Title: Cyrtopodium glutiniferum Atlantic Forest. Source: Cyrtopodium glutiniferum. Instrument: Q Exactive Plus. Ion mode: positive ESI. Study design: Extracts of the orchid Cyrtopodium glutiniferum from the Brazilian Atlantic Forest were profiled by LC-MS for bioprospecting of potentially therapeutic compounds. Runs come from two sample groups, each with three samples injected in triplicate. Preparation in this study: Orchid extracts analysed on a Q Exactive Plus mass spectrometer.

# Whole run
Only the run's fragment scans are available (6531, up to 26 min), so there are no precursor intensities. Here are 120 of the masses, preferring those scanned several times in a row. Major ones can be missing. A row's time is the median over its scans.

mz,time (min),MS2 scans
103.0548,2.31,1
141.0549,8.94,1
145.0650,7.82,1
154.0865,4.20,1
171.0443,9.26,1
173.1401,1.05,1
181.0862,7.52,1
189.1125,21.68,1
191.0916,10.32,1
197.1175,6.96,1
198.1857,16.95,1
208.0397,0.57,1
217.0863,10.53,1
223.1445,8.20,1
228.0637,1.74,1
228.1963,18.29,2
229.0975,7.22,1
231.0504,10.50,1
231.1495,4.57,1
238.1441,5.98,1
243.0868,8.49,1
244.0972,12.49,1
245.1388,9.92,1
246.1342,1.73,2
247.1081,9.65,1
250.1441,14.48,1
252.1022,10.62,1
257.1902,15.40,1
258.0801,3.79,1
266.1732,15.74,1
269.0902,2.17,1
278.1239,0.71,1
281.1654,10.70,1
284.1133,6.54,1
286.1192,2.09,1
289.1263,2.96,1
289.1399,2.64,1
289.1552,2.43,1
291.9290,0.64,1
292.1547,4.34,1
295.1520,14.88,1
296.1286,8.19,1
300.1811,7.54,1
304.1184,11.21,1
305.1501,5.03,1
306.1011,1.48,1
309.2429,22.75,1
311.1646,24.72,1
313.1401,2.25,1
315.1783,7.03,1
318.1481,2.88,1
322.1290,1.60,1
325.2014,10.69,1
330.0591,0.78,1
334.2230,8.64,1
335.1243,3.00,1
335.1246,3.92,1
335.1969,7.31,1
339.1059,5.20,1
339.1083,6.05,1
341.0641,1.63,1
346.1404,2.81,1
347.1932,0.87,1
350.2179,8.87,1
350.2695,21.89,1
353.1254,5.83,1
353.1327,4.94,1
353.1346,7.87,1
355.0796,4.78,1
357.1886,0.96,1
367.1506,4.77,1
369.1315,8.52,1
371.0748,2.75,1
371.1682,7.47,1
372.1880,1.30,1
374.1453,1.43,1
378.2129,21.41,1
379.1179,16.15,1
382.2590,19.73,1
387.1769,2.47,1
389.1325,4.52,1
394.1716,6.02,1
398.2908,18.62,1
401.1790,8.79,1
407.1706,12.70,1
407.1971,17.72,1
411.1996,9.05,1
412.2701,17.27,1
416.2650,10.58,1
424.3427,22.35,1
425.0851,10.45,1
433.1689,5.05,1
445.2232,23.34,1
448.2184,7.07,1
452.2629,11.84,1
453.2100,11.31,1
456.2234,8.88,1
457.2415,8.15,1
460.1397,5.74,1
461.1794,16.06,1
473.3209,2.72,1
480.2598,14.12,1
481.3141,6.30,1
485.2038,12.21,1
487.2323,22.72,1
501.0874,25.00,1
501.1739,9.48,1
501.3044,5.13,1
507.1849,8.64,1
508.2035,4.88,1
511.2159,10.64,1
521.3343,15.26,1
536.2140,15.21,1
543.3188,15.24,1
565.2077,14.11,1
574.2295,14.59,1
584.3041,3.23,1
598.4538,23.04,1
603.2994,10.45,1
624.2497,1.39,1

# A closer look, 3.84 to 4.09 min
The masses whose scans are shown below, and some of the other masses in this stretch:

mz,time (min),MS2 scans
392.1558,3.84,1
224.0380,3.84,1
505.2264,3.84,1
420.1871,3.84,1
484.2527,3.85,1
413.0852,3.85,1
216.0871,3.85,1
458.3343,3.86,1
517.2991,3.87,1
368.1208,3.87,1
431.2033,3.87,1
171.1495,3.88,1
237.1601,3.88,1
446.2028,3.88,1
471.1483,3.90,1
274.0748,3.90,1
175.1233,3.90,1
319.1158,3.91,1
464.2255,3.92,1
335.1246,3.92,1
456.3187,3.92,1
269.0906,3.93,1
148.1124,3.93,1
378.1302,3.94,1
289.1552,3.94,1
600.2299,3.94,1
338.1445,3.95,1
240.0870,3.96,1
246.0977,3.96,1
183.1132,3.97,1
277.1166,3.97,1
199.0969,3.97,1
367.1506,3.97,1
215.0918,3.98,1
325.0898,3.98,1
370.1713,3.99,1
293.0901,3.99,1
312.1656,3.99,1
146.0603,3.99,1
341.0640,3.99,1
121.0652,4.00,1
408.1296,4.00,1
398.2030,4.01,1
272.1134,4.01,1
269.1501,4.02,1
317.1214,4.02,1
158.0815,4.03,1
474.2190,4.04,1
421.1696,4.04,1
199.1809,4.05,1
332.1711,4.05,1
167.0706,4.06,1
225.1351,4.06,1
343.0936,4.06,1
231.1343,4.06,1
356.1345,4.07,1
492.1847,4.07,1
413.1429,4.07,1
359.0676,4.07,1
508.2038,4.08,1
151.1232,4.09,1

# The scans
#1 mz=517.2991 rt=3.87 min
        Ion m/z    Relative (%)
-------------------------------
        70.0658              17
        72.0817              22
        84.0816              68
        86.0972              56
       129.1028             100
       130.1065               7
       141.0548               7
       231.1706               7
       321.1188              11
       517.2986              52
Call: Fragments with one fitting formula: 129.1028 C6H13N2O+, 86.0972 C5H12N+, 84.0816 C5H10N+, 70.0658 C4H8N+. Often a marker: 86.0972 (leucine or isoleucine immonium), 84.0816 (lysine or pipecolate immonium), 70.0658 (proline immonium); isomers are possible. No confident formula. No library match.

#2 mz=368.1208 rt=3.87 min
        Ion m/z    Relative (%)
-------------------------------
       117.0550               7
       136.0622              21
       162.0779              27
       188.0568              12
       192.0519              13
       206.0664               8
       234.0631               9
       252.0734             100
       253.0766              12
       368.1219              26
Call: Likely formula C14H17N5O7 ([M+H]+, ion C14H18N5O7+). Likely class: Purine nucleosides.
Ranked candidates for C14H17N5O7 [M+H]+: O=C(O)CC(Nc1ncnc2c1ncn2C1CC(O)C(CO)O1)C(=O)O (in silico) (0.21) | something else (0.79)

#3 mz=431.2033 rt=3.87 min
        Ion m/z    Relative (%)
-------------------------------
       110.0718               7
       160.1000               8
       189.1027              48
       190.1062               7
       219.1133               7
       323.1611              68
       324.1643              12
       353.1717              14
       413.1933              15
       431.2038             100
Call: Losses from the precursor: H2O to 413.1933. Tentative composition C19H31N2O9+.

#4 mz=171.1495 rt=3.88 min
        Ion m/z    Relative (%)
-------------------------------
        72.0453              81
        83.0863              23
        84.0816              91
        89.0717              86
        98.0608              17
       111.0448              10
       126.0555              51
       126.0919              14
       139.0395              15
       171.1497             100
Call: Likely formula C9H18N2O ([M+H]+, ion C9H19N2O+).
Ranked candidates for C9H18N2O [M+H]+: 3-Cyclohexyl-1,1-dimethylurea, CN(C)C(=O)NC1CCCCC1 (0.19) | something else (0.81)

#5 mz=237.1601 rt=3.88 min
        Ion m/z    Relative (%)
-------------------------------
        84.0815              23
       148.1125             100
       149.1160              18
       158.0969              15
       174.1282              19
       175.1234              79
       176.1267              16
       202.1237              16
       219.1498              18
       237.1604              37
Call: Tentative composition C13H21N2O2+.
Ranked candidates for C13H20N2O2 [M+H]+: NCCCCCNC(=O)C(O)c1ccccc1 (in silico) (0.10) | something else (0.90)

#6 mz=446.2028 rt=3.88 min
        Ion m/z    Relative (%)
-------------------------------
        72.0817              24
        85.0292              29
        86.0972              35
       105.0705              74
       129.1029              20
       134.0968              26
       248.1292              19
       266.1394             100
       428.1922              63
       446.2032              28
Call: Likely formula C20H31NO10 ([M+H]+, ion C20H32NO10+). Likely class: Organooxygen compounds.

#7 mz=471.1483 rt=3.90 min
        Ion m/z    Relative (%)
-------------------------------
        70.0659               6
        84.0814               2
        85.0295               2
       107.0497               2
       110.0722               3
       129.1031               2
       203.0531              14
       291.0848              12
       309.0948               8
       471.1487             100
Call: Losses from the precursor: C6H12O6 to 291.0848. Fragments with one fitting formula: 129.1031 C6H13N2O+, 110.0722 C5H8N3+, 107.0497 C7H7O+, 84.0814 C5H10N+, 70.0659 C4H8N+. Often a marker: 110.0722 (histidine immonium), 70.0659 (proline immonium); isomers are possible. Formula candidates: C17H23N6O10+, score 0.26. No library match.

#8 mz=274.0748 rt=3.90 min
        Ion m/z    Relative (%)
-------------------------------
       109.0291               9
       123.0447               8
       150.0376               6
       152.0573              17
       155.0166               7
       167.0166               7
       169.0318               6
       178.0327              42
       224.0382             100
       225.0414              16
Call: Tentative composition C11H16NO5S+.

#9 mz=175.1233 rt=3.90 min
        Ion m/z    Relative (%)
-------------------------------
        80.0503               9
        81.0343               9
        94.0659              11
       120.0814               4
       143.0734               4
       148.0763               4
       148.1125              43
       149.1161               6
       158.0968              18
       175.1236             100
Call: Composition C11H15N2+; not identified further. May be an in-source fragment.

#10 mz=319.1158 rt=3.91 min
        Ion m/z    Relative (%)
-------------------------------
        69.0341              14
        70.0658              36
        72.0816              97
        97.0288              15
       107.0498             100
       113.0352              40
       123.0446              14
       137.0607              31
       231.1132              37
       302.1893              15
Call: Fragments with one fitting formula: 137.0607 C8H9O2+, 113.0352 C4H5N2O2+, 107.0498 C7H7O+, 97.0288 C5H5O2+, 70.0658 C4H8N+. Often a marker: 70.0658 (proline immonium); isomers are possible. No confident formula. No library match.

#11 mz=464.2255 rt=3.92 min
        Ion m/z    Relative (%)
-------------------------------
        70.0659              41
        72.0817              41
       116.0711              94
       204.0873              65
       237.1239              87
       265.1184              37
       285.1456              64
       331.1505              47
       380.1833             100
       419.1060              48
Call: Likely formula C19H33N3O10 ([M+H]+, ion C19H34N3O10+).
Ranked candidates for C19H33N3O10 [M+H]+: CC(C)C(NC(=O)C(CO)NCC(=O)C(O)C(O)C(O)CO)C(=O)N1CCCC1C(=O)O (in silico) (0.10) | something else (0.90)

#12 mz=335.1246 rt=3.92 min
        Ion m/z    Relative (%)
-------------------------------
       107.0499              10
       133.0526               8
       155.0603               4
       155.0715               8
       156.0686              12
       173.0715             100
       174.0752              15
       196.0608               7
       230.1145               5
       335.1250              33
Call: Losses from the precursor: C6H10O5 to 173.0715. Likely formula C16H18N2O6 ([M+H]+, ion C16H19N2O6+).
Ranked candidates for C16H18N2O6 [M+H]+: OCC1OC(ON=Cc2ccnc3ccccc23)C(O)C(O)C1O (0.27) | OCC1OC(ON=Cc2ccc3ccccc3n2)C(O)C(O)C1O (0.05) | something else (0.68)

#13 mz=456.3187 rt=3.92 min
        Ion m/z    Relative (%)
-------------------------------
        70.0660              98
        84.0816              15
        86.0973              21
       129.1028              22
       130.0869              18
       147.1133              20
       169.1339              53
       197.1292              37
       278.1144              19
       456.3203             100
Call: Likely formula C22H41N5O5 ([M+H]+, ion C22H42N5O5+). Likely class: Polypeptides.
Ranked candidates for C22H41N5O5 [M+H]+: CC(C)CC(NC(=O)C(NC(=O)C1CCCN1)C(C)C)C(=O)NC(CCCCN)C(=O)O (in silico) (0.06) | CCC(C)C(NC(=O)C(NC(=O)C1CCCN1)C(C)C)C(=O)NC(CCCCN)C(=O)O (in silico) (0.04) | something else (0.90)

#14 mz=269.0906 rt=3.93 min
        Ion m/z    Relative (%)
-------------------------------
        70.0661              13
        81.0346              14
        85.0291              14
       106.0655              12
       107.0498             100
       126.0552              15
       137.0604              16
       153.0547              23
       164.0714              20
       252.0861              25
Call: Fragments with one fitting formula: 137.0604 C8H9O2+, 126.0552 C6H8NO2+, 107.0498 C7H7O+, 106.0655 C7H8N+, 85.0291 C4H5O2+. No confident formula. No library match.

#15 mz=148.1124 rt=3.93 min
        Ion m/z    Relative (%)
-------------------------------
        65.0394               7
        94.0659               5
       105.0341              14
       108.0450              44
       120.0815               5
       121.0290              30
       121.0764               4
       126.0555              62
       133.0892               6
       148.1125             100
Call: Tentative composition C10H14N+. Much of the strong signal is not assigned to this ion.

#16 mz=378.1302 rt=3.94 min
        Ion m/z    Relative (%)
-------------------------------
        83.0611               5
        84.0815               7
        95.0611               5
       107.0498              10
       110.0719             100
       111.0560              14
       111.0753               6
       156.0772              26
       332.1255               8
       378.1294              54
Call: Likely formula C17H19N3O7 ([M+H]+, ion C17H20N3O7+). Likely class: Carboxylic acids and derivatives.
Ranked candidates for C17H19N3O7 [M+H]+: O=C(CC(O)(Cc1ccc(O)cc1)C(=O)O)NC(Cc1cnc[nH]1)C(=O)O (in silico) (0.06) | O=C(O)CC(O)(Cc1ccc(O)cc1)C(=O)NC(Cc1cnc[nH]1)C(=O)O (in silico) (0.04) | something else (0.90)

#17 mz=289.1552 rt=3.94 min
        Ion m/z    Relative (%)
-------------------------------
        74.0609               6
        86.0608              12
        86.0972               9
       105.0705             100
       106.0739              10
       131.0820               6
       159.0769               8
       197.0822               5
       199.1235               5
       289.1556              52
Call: Composition C16H21N2O3+; not identified further.

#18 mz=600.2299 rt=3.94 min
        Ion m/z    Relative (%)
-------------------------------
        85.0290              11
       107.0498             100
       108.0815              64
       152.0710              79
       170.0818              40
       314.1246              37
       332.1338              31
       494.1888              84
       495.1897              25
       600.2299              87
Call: Tentative composition C27H38NO14+.

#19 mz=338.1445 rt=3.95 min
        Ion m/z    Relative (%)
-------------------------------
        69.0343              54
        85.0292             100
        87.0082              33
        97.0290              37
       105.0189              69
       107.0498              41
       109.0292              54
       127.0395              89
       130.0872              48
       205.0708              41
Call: Fragments with one fitting formula: 127.0395 C6H7O3+, 109.0292 C6H5O2+, 105.0189 C3H5O4+, 85.0292 C4H5O2+, 69.0343 C4H5O+. No confident formula. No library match.

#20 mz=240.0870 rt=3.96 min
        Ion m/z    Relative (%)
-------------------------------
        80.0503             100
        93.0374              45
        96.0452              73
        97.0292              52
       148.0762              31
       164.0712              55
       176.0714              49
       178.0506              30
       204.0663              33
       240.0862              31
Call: Composition C11H14NO5+; not identified further.
Ranked candidates for C11H15NO6 [M+H-H2O]+: O=Cc1cccn1C1OC(CO)C(O)C(O)C1O (in silico) (0.10) | OCC1OC(O)C(N=Cc2ccco2)C(O)C1O (0.06) | something else (0.84)

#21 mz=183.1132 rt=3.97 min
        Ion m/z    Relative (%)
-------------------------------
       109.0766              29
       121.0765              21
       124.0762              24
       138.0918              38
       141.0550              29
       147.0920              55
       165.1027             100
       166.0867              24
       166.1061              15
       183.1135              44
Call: Composition C9H15N2O2+; not identified further.

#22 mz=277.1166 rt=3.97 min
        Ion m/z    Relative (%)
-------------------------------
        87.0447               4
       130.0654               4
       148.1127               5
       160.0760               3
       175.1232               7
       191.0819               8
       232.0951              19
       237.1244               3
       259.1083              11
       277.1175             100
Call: Losses from the precursor: CH3NO to 232.0951. Tentative composition C12H18N2NaO4+.

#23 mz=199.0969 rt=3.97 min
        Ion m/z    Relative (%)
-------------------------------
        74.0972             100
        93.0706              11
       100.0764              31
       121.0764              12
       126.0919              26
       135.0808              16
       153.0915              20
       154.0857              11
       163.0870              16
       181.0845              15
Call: Losses from the precursor: CH2O2 to 153.0915, CH2O2 + H2O to 135.0808. Likely formula C10H14O4 ([M+H]+, ion C10H15O4+). Much of the strong signal is not assigned to this ion.

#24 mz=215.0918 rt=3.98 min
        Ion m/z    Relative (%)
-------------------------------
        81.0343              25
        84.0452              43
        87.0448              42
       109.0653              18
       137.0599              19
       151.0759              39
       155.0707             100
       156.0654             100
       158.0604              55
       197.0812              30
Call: Losses from the precursor: H2O to 197.0812, C2H4O2 to 155.0707, CH2O2 + H2O to 151.0759. Tentative composition C10H15O5+.

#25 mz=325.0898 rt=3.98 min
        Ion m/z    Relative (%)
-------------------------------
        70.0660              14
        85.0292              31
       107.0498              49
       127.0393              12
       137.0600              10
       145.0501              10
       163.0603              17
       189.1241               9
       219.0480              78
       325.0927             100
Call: Fragments with one fitting formula: 145.0501 C6H9O4+, 127.0393 C6H7O3+, 107.0498 C7H7O+, 85.0292 C4H5O2+. No confident formula. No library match.

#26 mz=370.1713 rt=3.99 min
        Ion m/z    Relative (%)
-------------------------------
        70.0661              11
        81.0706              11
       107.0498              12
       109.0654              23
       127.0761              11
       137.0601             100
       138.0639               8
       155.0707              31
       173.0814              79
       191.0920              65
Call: Likely formula C14H24O10 ([M+NH4]+, ion C14H28NO10+).

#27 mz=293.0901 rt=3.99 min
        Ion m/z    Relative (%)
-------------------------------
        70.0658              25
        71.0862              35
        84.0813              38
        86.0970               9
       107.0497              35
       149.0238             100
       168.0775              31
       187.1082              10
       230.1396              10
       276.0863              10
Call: Tentative composition C12H18KN2O4+. Another ion of the same compound would help confirm this.

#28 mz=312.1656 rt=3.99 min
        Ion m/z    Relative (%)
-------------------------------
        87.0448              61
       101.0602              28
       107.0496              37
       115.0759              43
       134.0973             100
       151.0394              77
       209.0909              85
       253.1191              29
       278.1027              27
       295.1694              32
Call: Tentative composition C12H26NO8+. This scan alone may not settle the call.

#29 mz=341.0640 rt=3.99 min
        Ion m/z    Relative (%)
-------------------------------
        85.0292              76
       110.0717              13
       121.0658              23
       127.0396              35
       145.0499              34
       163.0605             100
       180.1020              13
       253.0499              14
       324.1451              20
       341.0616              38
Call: Fragments with one fitting formula: 127.0396 C6H7O3+, 121.0658 C8H9O+, 110.0717 C5H8N3+, 85.0292 C4H5O2+. No confident formula. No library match.

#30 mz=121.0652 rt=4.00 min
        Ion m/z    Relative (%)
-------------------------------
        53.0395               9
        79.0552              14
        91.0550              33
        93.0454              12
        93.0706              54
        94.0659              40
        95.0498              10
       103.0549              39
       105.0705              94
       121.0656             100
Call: Losses from the precursor: H2O to 103.0549, CO to 93.0706, CH2O to 91.0550, C2H2O to 79.0552. Composition C8H9O+; not identified further.

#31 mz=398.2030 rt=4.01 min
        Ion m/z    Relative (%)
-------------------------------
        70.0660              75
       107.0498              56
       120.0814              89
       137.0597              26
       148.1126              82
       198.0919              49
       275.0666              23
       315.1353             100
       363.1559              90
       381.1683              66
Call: Tentative composition C16H32NO10+. Another ion of the same compound would help confirm this.

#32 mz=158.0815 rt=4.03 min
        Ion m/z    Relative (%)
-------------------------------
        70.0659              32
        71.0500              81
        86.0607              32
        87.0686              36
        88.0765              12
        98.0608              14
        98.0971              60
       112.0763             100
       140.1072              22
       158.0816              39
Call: Likely formula C7H11NO3 ([M+H]+, ion C7H12NO3+).

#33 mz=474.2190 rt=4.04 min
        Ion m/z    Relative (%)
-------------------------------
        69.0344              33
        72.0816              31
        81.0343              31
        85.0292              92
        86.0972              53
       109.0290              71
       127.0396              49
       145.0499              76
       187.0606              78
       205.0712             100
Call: Composition C18H36NO13+; not identified further. Likely class: Organooxygen compounds.

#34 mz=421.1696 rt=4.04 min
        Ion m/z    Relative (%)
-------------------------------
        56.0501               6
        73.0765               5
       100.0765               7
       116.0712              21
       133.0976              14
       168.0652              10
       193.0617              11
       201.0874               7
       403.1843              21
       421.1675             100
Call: Fragments with one fitting formula: 133.0976 C5H13N2O2+, 116.0712 C5H10NO2+, 100.0765 C5H10NO+, 73.0765 C3H9N2+, 56.0501 C3H6N+. No confident formula. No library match.

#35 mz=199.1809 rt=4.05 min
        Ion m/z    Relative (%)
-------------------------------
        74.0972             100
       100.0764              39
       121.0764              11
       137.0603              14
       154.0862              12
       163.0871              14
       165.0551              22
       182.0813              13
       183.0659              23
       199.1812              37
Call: Likely formula C11H22N2O ([M+H]+, ion C11H23N2O+). Likely class: Organic carbonic acids and derivatives. This scan alone may not settle the call.
Ranked candidates for C11H22N2O [M+H]+: 3-cyclohexyl-1,1-diethylurea, CCN(CC)C(=O)NC1CCCCC1 (0.15) | 3-(cyclopentylmethyl)-1,1-diethylurea, CCN(CC)C(=O)NCC1CCCC1 (0.05) | something else (0.80)

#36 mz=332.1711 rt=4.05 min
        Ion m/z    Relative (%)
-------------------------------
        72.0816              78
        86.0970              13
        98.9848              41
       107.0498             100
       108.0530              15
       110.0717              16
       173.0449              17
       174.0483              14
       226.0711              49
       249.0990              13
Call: Fragments with one fitting formula: 110.0717 C5H8N3+, 107.0498 C7H7O+, 86.0970 C5H12N+, 72.0816 C4H10N+. Often a marker: 110.0717 (histidine immonium); isomers are possible. No confident formula. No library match.

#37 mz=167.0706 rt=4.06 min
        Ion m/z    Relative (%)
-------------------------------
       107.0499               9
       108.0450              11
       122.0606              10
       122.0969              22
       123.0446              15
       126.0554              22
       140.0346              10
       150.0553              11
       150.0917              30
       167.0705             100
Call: Losses from the precursor: C2H4O2 to 107.0499. Composition C9H11O3+; not identified further.

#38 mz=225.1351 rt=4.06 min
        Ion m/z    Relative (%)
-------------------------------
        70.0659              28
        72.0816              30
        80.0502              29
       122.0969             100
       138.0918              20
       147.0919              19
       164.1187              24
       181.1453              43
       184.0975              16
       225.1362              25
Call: Losses from the precursor: CO2 to 181.1453. Tentative composition C10H17N4O2+. The call may need more than this one scan.

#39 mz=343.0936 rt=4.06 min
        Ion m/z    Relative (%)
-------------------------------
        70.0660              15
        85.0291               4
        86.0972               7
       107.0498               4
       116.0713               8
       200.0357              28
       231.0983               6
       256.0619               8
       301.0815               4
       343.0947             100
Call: Likely formula C12H20N2O6S ([M+Na]+, ion C12H20N2NaO6S+). Another ion of the same compound would help confirm this.

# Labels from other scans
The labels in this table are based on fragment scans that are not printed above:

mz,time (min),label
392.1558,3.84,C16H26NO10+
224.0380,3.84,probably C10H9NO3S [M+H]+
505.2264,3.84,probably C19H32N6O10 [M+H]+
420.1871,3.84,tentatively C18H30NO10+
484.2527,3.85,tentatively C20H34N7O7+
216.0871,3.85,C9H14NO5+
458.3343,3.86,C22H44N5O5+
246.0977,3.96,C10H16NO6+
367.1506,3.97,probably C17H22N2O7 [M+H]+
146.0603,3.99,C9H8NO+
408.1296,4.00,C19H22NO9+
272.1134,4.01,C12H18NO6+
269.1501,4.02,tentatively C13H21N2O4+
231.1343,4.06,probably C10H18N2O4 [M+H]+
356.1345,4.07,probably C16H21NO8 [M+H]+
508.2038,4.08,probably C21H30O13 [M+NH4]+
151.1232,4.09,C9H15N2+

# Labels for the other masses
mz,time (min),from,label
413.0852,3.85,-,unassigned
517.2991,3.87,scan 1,unassigned
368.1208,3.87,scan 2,probably C14H17N5O7 [M+H]+
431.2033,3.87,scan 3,tentatively C19H31N2O9+
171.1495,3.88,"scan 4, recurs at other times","probably C9H18N2O [M+H]+ (perhaps background, or a peak's tail)"
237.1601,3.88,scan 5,tentatively C13H21N2O2+
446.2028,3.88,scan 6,probably C20H31NO10 [M+H]+
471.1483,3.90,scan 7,unassigned
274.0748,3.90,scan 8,tentatively C11H16NO5S+
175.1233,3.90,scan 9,C11H15N2+
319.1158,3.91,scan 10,unassigned
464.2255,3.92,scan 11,probably C19H33N3O10 [M+H]+
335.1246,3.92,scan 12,probably C16H18N2O6 [M+H]+
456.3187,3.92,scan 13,probably C22H41N5O5 [M+H]+
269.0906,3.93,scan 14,unassigned
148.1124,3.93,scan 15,tentatively C10H14N+ (the spectrum may be mixed)
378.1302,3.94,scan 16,probably C17H19N3O7 [M+H]+
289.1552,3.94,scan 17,C16H21N2O3+
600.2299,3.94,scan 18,tentatively C27H38NO14+
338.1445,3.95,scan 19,unassigned
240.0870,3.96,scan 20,C11H14NO5+
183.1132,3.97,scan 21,C9H15N2O2+
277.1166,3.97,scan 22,tentatively C12H18N2NaO4+
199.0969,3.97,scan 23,probably C10H14O4 [M+H]+ (the spectrum may be mixed)
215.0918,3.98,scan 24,tentatively C10H15O5+
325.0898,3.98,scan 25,unassigned
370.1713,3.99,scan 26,probably C14H24O10 [M+NH4]+
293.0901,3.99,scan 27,tentatively C12H18KN2O4+
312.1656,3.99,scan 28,tentatively C12H26NO8+
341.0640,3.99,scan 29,unassigned
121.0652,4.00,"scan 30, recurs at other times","C8H9O+ (perhaps background, or a peak's tail)"
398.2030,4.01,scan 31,tentatively C16H32NO10+
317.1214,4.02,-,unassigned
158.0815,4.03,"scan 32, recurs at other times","probably C7H11NO3 [M+H]+ (perhaps background, or a peak's tail)"
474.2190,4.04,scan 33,C18H36NO13+
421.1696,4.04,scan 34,unassigned
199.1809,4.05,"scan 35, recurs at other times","probably C11H22N2O [M+H]+ (perhaps background, or a peak's tail)"
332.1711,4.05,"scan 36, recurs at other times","unassigned (perhaps background, or a peak's tail)"
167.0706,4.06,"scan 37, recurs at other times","probably C9H11O3+ (perhaps background, or a peak's tail)"
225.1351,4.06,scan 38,tentatively C10H17N4O2+
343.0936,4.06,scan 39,probably C12H20N2O6S [M+Na]+
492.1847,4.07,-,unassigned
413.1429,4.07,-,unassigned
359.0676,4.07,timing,probably [M+K]+ of the molecule that gives 343.0936 (C12H20N2O6S)

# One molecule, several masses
- At 4.06 min, 2 masses probably come from one molecule, C12H20N2O6S: 343.0936 [M+Na]+ and 359.0676 [M+K]+.